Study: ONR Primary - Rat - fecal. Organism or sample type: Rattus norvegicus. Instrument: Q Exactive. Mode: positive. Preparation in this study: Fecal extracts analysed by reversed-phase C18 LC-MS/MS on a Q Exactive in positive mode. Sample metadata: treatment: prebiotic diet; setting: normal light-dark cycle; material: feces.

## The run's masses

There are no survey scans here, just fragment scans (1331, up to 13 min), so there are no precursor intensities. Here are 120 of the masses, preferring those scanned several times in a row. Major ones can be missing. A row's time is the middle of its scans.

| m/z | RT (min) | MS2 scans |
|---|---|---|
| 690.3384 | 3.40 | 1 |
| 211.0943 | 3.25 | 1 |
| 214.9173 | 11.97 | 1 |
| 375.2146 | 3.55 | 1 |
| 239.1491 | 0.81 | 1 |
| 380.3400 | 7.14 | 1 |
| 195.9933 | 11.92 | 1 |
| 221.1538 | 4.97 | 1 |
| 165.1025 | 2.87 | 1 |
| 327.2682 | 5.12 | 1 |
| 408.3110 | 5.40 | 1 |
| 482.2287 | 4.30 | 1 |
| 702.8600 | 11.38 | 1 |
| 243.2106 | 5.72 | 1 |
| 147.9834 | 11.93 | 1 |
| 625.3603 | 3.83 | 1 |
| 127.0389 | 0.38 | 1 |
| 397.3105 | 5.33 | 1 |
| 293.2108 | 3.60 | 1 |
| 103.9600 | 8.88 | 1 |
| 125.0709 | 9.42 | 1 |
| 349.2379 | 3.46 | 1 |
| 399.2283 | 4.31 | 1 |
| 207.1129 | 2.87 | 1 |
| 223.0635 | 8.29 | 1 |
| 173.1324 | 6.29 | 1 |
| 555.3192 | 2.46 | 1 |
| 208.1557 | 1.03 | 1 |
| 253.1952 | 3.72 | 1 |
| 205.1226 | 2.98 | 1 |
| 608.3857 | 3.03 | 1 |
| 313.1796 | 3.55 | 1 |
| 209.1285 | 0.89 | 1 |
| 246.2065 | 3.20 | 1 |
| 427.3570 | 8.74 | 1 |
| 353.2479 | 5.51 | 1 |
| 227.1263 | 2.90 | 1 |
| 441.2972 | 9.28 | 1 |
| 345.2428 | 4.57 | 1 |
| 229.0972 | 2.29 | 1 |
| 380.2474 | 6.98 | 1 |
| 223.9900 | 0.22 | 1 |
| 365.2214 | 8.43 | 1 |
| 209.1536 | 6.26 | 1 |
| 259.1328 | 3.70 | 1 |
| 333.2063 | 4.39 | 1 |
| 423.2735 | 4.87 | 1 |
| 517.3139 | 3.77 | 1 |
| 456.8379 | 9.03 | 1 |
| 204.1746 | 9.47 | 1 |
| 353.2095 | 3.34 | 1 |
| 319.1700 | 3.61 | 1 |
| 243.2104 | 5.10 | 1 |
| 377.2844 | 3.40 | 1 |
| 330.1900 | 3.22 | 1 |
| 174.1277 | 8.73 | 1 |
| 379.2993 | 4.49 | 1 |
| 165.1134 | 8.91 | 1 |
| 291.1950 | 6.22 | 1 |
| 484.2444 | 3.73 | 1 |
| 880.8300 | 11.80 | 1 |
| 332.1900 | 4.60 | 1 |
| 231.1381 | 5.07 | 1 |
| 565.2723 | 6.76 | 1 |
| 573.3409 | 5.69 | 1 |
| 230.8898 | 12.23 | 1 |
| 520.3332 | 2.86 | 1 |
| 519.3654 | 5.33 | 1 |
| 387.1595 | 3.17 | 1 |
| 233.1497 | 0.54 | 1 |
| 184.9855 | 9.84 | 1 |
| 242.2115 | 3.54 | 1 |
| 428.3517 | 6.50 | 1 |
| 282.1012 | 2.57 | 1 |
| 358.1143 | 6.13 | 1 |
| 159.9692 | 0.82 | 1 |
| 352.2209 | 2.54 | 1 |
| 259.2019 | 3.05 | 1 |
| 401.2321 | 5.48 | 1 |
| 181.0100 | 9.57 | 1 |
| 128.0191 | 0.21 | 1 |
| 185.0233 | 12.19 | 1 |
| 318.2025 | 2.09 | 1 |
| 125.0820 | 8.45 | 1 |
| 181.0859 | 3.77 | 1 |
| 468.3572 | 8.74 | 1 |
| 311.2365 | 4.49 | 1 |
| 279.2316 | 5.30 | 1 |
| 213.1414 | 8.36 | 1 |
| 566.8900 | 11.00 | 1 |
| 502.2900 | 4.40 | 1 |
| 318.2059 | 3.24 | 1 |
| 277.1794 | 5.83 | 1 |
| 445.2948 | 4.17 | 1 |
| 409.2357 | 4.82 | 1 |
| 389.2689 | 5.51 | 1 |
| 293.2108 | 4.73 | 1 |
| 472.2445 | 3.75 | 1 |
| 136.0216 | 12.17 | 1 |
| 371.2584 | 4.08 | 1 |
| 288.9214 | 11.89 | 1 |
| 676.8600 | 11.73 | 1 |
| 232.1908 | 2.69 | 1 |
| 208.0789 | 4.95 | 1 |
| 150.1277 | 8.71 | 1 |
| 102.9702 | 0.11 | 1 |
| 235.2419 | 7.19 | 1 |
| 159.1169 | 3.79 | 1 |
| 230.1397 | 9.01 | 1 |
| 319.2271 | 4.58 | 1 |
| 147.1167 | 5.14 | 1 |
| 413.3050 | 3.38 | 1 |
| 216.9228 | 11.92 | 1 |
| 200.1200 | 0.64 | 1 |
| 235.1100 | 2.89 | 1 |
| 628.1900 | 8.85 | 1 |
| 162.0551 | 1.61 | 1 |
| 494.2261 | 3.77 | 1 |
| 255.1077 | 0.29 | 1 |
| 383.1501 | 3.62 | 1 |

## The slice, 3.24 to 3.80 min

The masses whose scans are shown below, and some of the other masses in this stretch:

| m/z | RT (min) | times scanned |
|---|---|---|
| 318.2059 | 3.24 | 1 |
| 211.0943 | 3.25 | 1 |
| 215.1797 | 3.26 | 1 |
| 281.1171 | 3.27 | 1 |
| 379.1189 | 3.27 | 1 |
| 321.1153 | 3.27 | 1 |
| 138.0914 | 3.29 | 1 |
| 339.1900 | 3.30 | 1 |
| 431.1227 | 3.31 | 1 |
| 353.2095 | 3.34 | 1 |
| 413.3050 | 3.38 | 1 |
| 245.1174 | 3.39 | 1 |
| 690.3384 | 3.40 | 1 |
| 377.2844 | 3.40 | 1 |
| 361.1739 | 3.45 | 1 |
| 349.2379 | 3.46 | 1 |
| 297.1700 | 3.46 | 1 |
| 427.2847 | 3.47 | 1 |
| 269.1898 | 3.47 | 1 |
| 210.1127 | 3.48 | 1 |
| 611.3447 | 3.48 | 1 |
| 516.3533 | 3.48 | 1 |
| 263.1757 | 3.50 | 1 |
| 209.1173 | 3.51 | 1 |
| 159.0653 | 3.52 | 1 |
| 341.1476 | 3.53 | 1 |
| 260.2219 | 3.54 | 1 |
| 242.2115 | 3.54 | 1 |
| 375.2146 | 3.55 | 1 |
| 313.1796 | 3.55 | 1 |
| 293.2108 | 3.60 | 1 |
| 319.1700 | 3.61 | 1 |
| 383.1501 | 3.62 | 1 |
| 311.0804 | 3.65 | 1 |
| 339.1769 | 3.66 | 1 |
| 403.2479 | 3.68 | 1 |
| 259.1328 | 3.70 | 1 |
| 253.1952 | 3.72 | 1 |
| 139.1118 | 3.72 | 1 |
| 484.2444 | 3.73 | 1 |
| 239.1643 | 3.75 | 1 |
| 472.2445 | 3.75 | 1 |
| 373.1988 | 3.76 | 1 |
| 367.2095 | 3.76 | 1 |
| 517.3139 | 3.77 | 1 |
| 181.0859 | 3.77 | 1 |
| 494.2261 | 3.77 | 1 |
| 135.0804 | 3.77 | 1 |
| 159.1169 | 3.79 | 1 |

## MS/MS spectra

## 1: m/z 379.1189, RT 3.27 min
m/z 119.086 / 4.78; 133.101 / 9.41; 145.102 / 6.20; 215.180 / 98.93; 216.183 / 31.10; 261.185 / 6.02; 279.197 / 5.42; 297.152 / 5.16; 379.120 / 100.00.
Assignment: Ion C17H24NaO6S+, likely [M+Na]+ of C17H24O6S; structure open. This ion alone may not settle the call.
Peaks: 379.120 = C17H24NaO6S+ precursor | 215.180 = C16H23+ | 145.102 = C11H13+ | 133.101 = C10H13+ | 119.086 = C9H11+

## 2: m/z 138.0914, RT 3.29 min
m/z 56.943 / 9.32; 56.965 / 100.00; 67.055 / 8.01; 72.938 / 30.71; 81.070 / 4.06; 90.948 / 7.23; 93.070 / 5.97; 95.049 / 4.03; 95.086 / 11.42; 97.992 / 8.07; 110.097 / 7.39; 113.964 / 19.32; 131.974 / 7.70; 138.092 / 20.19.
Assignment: The ion is C8H12NO+. Much of the strong signal is not assigned to this ion.

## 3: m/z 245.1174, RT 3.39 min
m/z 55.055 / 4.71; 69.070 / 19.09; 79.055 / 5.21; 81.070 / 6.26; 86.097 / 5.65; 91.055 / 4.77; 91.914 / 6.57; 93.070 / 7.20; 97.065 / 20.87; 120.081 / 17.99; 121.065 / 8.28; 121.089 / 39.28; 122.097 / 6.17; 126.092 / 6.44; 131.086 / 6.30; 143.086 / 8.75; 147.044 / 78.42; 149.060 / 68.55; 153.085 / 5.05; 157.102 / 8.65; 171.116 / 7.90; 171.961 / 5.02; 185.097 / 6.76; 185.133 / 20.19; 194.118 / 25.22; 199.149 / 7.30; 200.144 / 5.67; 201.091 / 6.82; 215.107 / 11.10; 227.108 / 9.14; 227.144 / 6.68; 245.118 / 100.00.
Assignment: Mass differences fit H2O to 227.108, CH2O to 215.107, C2H2O3 to 171.116. Low-mass fragments fit 171.116 C13H15+, 157.102 C12H13+, 143.086 C11H11+, 131.086 C10H11+, 126.092 C7H12NO+, 122.097 C8H12N+, 121.065 C8H9O+, 120.081 C8H10N+, 97.065 C6H9O+, 93.070 C7H9+, 91.055 C7H7+, 86.097 C5H12N+, 81.070 C6H9+, 79.055 C6H7+, 69.070 C5H9+, 55.055 C4H7+. Often a marker: 120.081 (phenylalanine immonium); isomers are possible.

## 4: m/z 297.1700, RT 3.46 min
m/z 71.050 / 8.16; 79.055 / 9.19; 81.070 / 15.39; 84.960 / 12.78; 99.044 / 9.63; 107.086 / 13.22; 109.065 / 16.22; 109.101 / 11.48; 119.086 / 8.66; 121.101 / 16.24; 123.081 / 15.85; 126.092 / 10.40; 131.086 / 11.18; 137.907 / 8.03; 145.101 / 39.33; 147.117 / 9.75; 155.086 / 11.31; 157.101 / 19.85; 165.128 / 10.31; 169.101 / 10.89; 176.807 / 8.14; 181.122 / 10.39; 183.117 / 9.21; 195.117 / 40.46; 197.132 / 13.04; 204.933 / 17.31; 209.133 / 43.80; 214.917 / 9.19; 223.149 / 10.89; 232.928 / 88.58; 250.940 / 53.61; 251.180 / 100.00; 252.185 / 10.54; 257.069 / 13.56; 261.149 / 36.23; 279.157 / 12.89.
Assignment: Mass differences fit 2 H2O to 261.149, C5H8O4 to 165.128. Low-mass fragments fit 165.128 C11H17O+, 147.117 C11H15+, 145.101 C11H13+, 131.086 C10H11+, 126.092 C7H12NO+, 123.081 C8H11O+, 121.101 C9H13+, 119.086 C9H11+, 109.101 C8H13+, 109.065 C7H9O+, 107.086 C8H11+, 81.070 C6H9+, 79.055 C6H7+, 71.050 C4H7O+.

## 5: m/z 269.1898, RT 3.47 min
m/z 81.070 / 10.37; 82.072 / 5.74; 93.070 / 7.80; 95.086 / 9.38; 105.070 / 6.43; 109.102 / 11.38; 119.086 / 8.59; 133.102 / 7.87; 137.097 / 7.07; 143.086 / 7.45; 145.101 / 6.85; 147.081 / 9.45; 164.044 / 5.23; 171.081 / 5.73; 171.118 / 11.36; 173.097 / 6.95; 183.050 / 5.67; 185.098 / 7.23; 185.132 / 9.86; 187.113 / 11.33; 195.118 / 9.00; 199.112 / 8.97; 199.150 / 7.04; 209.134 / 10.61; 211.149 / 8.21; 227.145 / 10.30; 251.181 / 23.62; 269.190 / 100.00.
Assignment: Ion formula probably C19H25O+.
Peaks: 269.190 = C19H25O+ precursor | 211.149 = C16H19+ | 199.112 = C14H15O+ | 187.113 = C13H15O+ | 185.132 = C14H17+ | 173.097 = C12H13O+ | 171.118 = C13H15+ | 171.081 = C12H11O+ | 147.081 = C10H11O+ | 145.101 = C11H13+ | 143.086 = C11H11+ | 137.097 = C9H13O+ | 133.102 = C10H13+ | 119.086 = C9H11+ | 109.102 = C8H13+ | 105.070 = C8H9+ | 95.086 = C7H11+ | 93.070 = C7H9+ | 81.070 = C6H9+
Chance of each structure: CC12C=CC(=O)C=C1CCC1C2=CCC2(C)CCCC12 as [M+H]+ (0.19) | 6-Dehydrotestosterone, CC12CCC(=O)C=C1C=CC1C2CCC2(C)C(O)CCC12 as [M+H-H2O]+ (0.12) | CC12CCC3C(=CC=C4CCCCC43C)C1=CC(=O)C2 as [M+H]+ (0.05) | something else (0.64)

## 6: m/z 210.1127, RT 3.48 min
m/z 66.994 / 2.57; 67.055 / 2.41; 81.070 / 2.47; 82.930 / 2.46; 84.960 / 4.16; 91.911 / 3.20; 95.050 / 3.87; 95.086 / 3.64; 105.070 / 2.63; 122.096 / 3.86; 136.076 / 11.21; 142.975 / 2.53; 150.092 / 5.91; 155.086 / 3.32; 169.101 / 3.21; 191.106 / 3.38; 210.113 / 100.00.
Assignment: Ion formula probably C11H16NO3+.
Peaks: 210.113 = C11H16NO3+ precursor | 150.092 = C9H12NO+ | 136.076 = C8H10NO+ | 122.096 = C8H12N+ | 105.070 = C8H9+ | 95.086 = C7H11+ | 95.050 = C6H7O+ | 81.070 = C6H9+ | 67.055 = C5H7+

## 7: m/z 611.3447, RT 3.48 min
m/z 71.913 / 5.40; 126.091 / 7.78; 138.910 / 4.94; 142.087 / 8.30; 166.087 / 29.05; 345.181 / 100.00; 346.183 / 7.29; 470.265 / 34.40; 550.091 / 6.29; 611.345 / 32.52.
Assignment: Ion C33H47N4O7+, likely [M+H]+ of C33H46N4O7; structure open. Class: Tetrapyrroles and derivatives.
Peaks: 611.345 = C33H47N4O7+ precursor | 470.265 = C26H36N3O5+ | 345.181 = C19H25N2O4+ | 166.087 = C9H12NO2+ | 142.087 = C7H12NO2+ | 126.091 = C7H12NO+
Chance of each structure for C33H46N4O7 [M+H]+: CCC1C(C=C2NC(Cc3[nH]c(CC4NC(=O)C(C(C)O)=C4C)c(C)c3CCC(=O)O)=C(CCC(=O)O)C2C)NC(=O)C1C (0.09) | CCC1C(CC2=NC(Cc3[nH]c(CC4NC(=O)C(CCO)=C4C)c(C)c3CCC(=O)O)C(CCC(=O)O)=C2C)NC(=O)C1C (in silico) (0.07) | CCC1=C(C)C(Cc2[nH]c(Cc3[nH]c(CC4NC(=O)C(C)C4CCO)c(C)c3CCC(=O)O)c(CCC(=O)O)c2C)NC1=O (in silico) (0.04) | something else (0.80)

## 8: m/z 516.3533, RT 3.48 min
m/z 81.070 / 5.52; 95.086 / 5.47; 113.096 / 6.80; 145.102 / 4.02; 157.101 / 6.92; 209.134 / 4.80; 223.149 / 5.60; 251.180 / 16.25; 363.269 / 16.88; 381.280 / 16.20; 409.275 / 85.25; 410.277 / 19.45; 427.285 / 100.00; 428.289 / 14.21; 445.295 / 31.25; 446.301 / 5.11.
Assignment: Ion C27H50NO8+, likely [M+NH4]+ of C27H46O8; structure open. Class: Steroids and steroid derivatives.
Peaks: 445.295 = C27H41O5+ | 427.285 = C27H39O4+ | 381.280 = C26H37O2+ | 251.180 = C19H23+ | 223.149 = C17H19+ | 209.134 = C16H17+ | 157.101 = C12H13+ | 145.102 = C11H13+ | 113.096 = C7H13O+ | 95.086 = C7H11+ | 81.070 = C6H9+

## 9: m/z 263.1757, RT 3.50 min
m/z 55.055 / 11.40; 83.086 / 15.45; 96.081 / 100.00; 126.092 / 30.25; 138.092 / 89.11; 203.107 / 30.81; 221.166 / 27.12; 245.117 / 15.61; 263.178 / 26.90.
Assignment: Ion formula probably C15H23N2O2+.
Peaks: 263.178 = C15H23N2O2+ precursor | 221.166 = C13H21N2O+ | 203.107 = C13H15O2+ | 138.092 = C8H12NO+ | 126.092 = C7H12NO+ | 96.081 = C6H10N+ | 83.086 = C6H11+ | 55.055 = C4H7+

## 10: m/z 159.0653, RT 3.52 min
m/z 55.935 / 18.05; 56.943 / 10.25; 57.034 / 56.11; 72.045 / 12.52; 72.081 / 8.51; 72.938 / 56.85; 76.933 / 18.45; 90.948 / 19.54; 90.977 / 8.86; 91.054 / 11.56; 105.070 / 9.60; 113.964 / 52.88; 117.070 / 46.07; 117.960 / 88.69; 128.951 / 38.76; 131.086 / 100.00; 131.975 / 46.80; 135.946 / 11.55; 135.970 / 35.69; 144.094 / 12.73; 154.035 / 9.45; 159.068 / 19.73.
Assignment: Ion formula probably C7H11O4+. This scan alone may not settle the call.

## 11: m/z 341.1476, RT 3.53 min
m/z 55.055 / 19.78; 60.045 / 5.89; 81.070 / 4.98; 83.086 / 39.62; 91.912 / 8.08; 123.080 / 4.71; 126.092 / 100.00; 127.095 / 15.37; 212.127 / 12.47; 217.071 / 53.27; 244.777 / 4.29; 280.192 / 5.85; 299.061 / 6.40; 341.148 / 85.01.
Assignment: Ion formula probably C17H22N2NaO4+. This scan alone may not settle the call.
Peaks: 341.148 = C17H22N2NaO4+ precursor | 217.071 = C10H12NNaO3+• | 126.092 = C7H12NO+ | 123.080 = C8H11O+ | 83.086 = C6H11+ | 81.070 = C6H9+ | 60.045 = C2H6NO+ | 55.055 = C4H7+

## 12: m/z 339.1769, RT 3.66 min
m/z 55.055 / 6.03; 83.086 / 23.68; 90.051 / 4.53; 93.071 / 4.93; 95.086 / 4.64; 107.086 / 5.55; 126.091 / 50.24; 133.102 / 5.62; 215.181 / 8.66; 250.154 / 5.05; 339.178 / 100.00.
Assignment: Low-mass fragments fit 126.091 C7H12NO+, 107.086 C8H11+, 95.086 C7H11+, 93.071 C7H9+, 83.086 C6H11+, 55.055 C4H7+.

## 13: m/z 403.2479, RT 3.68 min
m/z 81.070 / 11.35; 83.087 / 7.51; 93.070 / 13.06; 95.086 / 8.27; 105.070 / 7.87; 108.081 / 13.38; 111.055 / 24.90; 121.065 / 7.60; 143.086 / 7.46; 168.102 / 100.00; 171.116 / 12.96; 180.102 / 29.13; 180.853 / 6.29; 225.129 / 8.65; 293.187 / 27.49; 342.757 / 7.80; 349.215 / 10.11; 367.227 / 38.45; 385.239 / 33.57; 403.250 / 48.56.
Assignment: The ion is C24H35O5+. This scan alone may not settle the call. Much of the strong signal is not assigned to this ion.

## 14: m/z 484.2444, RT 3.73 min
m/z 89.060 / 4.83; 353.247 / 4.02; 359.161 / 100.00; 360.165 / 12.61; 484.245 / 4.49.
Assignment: Ion formula probably C26H34N3O6+.
Peaks: 484.245 = C26H34N3O6+ precursor | 359.161 = C19H23N2O5+ | 353.247 = C24H33O2+

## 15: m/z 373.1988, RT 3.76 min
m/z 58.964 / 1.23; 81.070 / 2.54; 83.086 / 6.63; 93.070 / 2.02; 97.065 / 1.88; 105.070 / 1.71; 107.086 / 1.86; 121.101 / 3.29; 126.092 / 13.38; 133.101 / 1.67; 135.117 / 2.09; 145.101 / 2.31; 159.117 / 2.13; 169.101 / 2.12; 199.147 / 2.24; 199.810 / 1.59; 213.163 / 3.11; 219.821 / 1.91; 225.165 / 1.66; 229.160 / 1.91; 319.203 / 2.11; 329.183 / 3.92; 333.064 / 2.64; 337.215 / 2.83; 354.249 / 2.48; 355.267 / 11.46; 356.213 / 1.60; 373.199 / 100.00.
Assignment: Ion formula probably C20H30NaO5+.

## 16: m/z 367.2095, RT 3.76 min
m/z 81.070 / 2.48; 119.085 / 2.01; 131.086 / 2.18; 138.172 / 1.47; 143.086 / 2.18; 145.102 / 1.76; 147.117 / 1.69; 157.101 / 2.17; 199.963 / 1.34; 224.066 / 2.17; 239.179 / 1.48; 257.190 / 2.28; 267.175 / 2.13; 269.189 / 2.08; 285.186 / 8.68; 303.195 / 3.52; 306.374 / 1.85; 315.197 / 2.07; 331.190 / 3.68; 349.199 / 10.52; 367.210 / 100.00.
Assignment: Ion formula probably C18H32NaO6+.
Peaks: 367.210 = C18H32NaO6+ precursor | 349.199 = C18H30NaO5+ | 303.195 = C17H28NaO3+ | 157.101 = C12H13+ | 147.117 = C11H15+ | 145.102 = C11H13+ | 143.086 = C11H11+ | 131.086 = C10H11+ | 119.085 = C9H11+ | 81.070 = C6H9+

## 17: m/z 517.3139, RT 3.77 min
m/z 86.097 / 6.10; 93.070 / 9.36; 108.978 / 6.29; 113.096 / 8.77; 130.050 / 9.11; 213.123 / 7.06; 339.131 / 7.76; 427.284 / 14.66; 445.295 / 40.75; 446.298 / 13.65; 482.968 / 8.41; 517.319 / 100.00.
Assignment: Low-mass fragments fit 130.050 C5H8NO3+, 113.096 C7H13O+, 93.070 C7H9+, 86.097 C5H12N+.

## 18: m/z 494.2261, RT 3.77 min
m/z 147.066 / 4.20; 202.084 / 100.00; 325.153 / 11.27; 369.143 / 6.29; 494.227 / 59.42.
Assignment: Ion formula probably C25H33N3NaO6+. This ion alone may not settle the call.
Peaks: 494.227 = C25H33N3NaO6+ precursor | 369.143 = C18H22N2NaO5+ | 325.153 = C17H22N2NaO3+ | 202.084 = C10H13NNaO2+ | 147.066 = C6H11O4+

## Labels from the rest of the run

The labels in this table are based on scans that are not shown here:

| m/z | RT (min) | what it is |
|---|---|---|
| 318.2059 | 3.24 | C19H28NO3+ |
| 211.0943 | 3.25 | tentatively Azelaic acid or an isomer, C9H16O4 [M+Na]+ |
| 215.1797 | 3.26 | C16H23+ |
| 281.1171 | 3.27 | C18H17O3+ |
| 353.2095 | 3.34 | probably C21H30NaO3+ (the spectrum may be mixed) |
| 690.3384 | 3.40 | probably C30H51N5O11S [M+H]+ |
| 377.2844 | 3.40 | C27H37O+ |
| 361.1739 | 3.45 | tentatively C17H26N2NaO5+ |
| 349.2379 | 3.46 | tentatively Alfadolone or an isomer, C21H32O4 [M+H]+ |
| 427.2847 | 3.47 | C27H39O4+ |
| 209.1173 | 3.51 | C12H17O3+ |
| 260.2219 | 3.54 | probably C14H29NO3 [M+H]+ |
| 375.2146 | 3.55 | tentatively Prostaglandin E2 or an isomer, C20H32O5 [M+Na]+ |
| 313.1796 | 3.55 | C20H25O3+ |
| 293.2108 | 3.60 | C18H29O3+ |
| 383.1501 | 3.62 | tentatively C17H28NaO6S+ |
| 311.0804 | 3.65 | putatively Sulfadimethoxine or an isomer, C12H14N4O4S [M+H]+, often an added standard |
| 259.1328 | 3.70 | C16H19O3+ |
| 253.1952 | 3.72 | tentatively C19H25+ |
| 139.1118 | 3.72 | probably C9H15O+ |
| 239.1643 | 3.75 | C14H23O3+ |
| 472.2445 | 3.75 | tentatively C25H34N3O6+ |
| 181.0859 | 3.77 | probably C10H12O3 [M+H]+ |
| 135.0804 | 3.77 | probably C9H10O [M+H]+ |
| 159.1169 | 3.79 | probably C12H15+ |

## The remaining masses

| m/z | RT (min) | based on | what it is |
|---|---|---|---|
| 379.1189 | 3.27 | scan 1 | probably C17H24O6S [M+Na]+ |
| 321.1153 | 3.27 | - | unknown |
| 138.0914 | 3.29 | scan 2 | probably C8H12NO+ (the spectrum may be mixed) |
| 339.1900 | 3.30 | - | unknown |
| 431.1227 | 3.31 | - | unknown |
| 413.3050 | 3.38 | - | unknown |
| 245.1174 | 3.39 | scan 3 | unknown |
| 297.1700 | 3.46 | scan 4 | unknown |
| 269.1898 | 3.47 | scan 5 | tentatively C19H25O+ |
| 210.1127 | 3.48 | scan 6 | tentatively C11H16NO3+ |
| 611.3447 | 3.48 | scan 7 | probably C33H46N4O7 [M+H]+ |
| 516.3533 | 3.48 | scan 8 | probably C27H46O8 [M+NH4]+ |
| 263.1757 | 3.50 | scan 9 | tentatively C15H23N2O2+ |
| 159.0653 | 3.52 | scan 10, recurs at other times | tentatively C7H11O4+ (perhaps background, or a peak's tail) |
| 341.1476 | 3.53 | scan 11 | tentatively C17H22N2NaO4+ |
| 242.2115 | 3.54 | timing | probably [M+H-H2O]+ of the molecule that gives 260.2219 (C14H29NO3) |
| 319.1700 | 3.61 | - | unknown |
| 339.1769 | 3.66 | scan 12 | unknown |
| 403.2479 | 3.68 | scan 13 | probably C24H35O5+ (the spectrum may be mixed) |
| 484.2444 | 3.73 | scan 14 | tentatively C26H34N3O6+ |
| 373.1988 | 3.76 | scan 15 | tentatively C20H30NaO5+ |
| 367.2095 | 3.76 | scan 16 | tentatively C18H32NaO6+ |
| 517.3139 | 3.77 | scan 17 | unknown |
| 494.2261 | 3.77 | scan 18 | tentatively C25H33N3NaO6+ |

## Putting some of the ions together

- At 3.54 min, 2 masses probably come from one molecule, C14H29NO3: 260.2219 [M+H]+ and 242.2115 [M+H-H2O]+.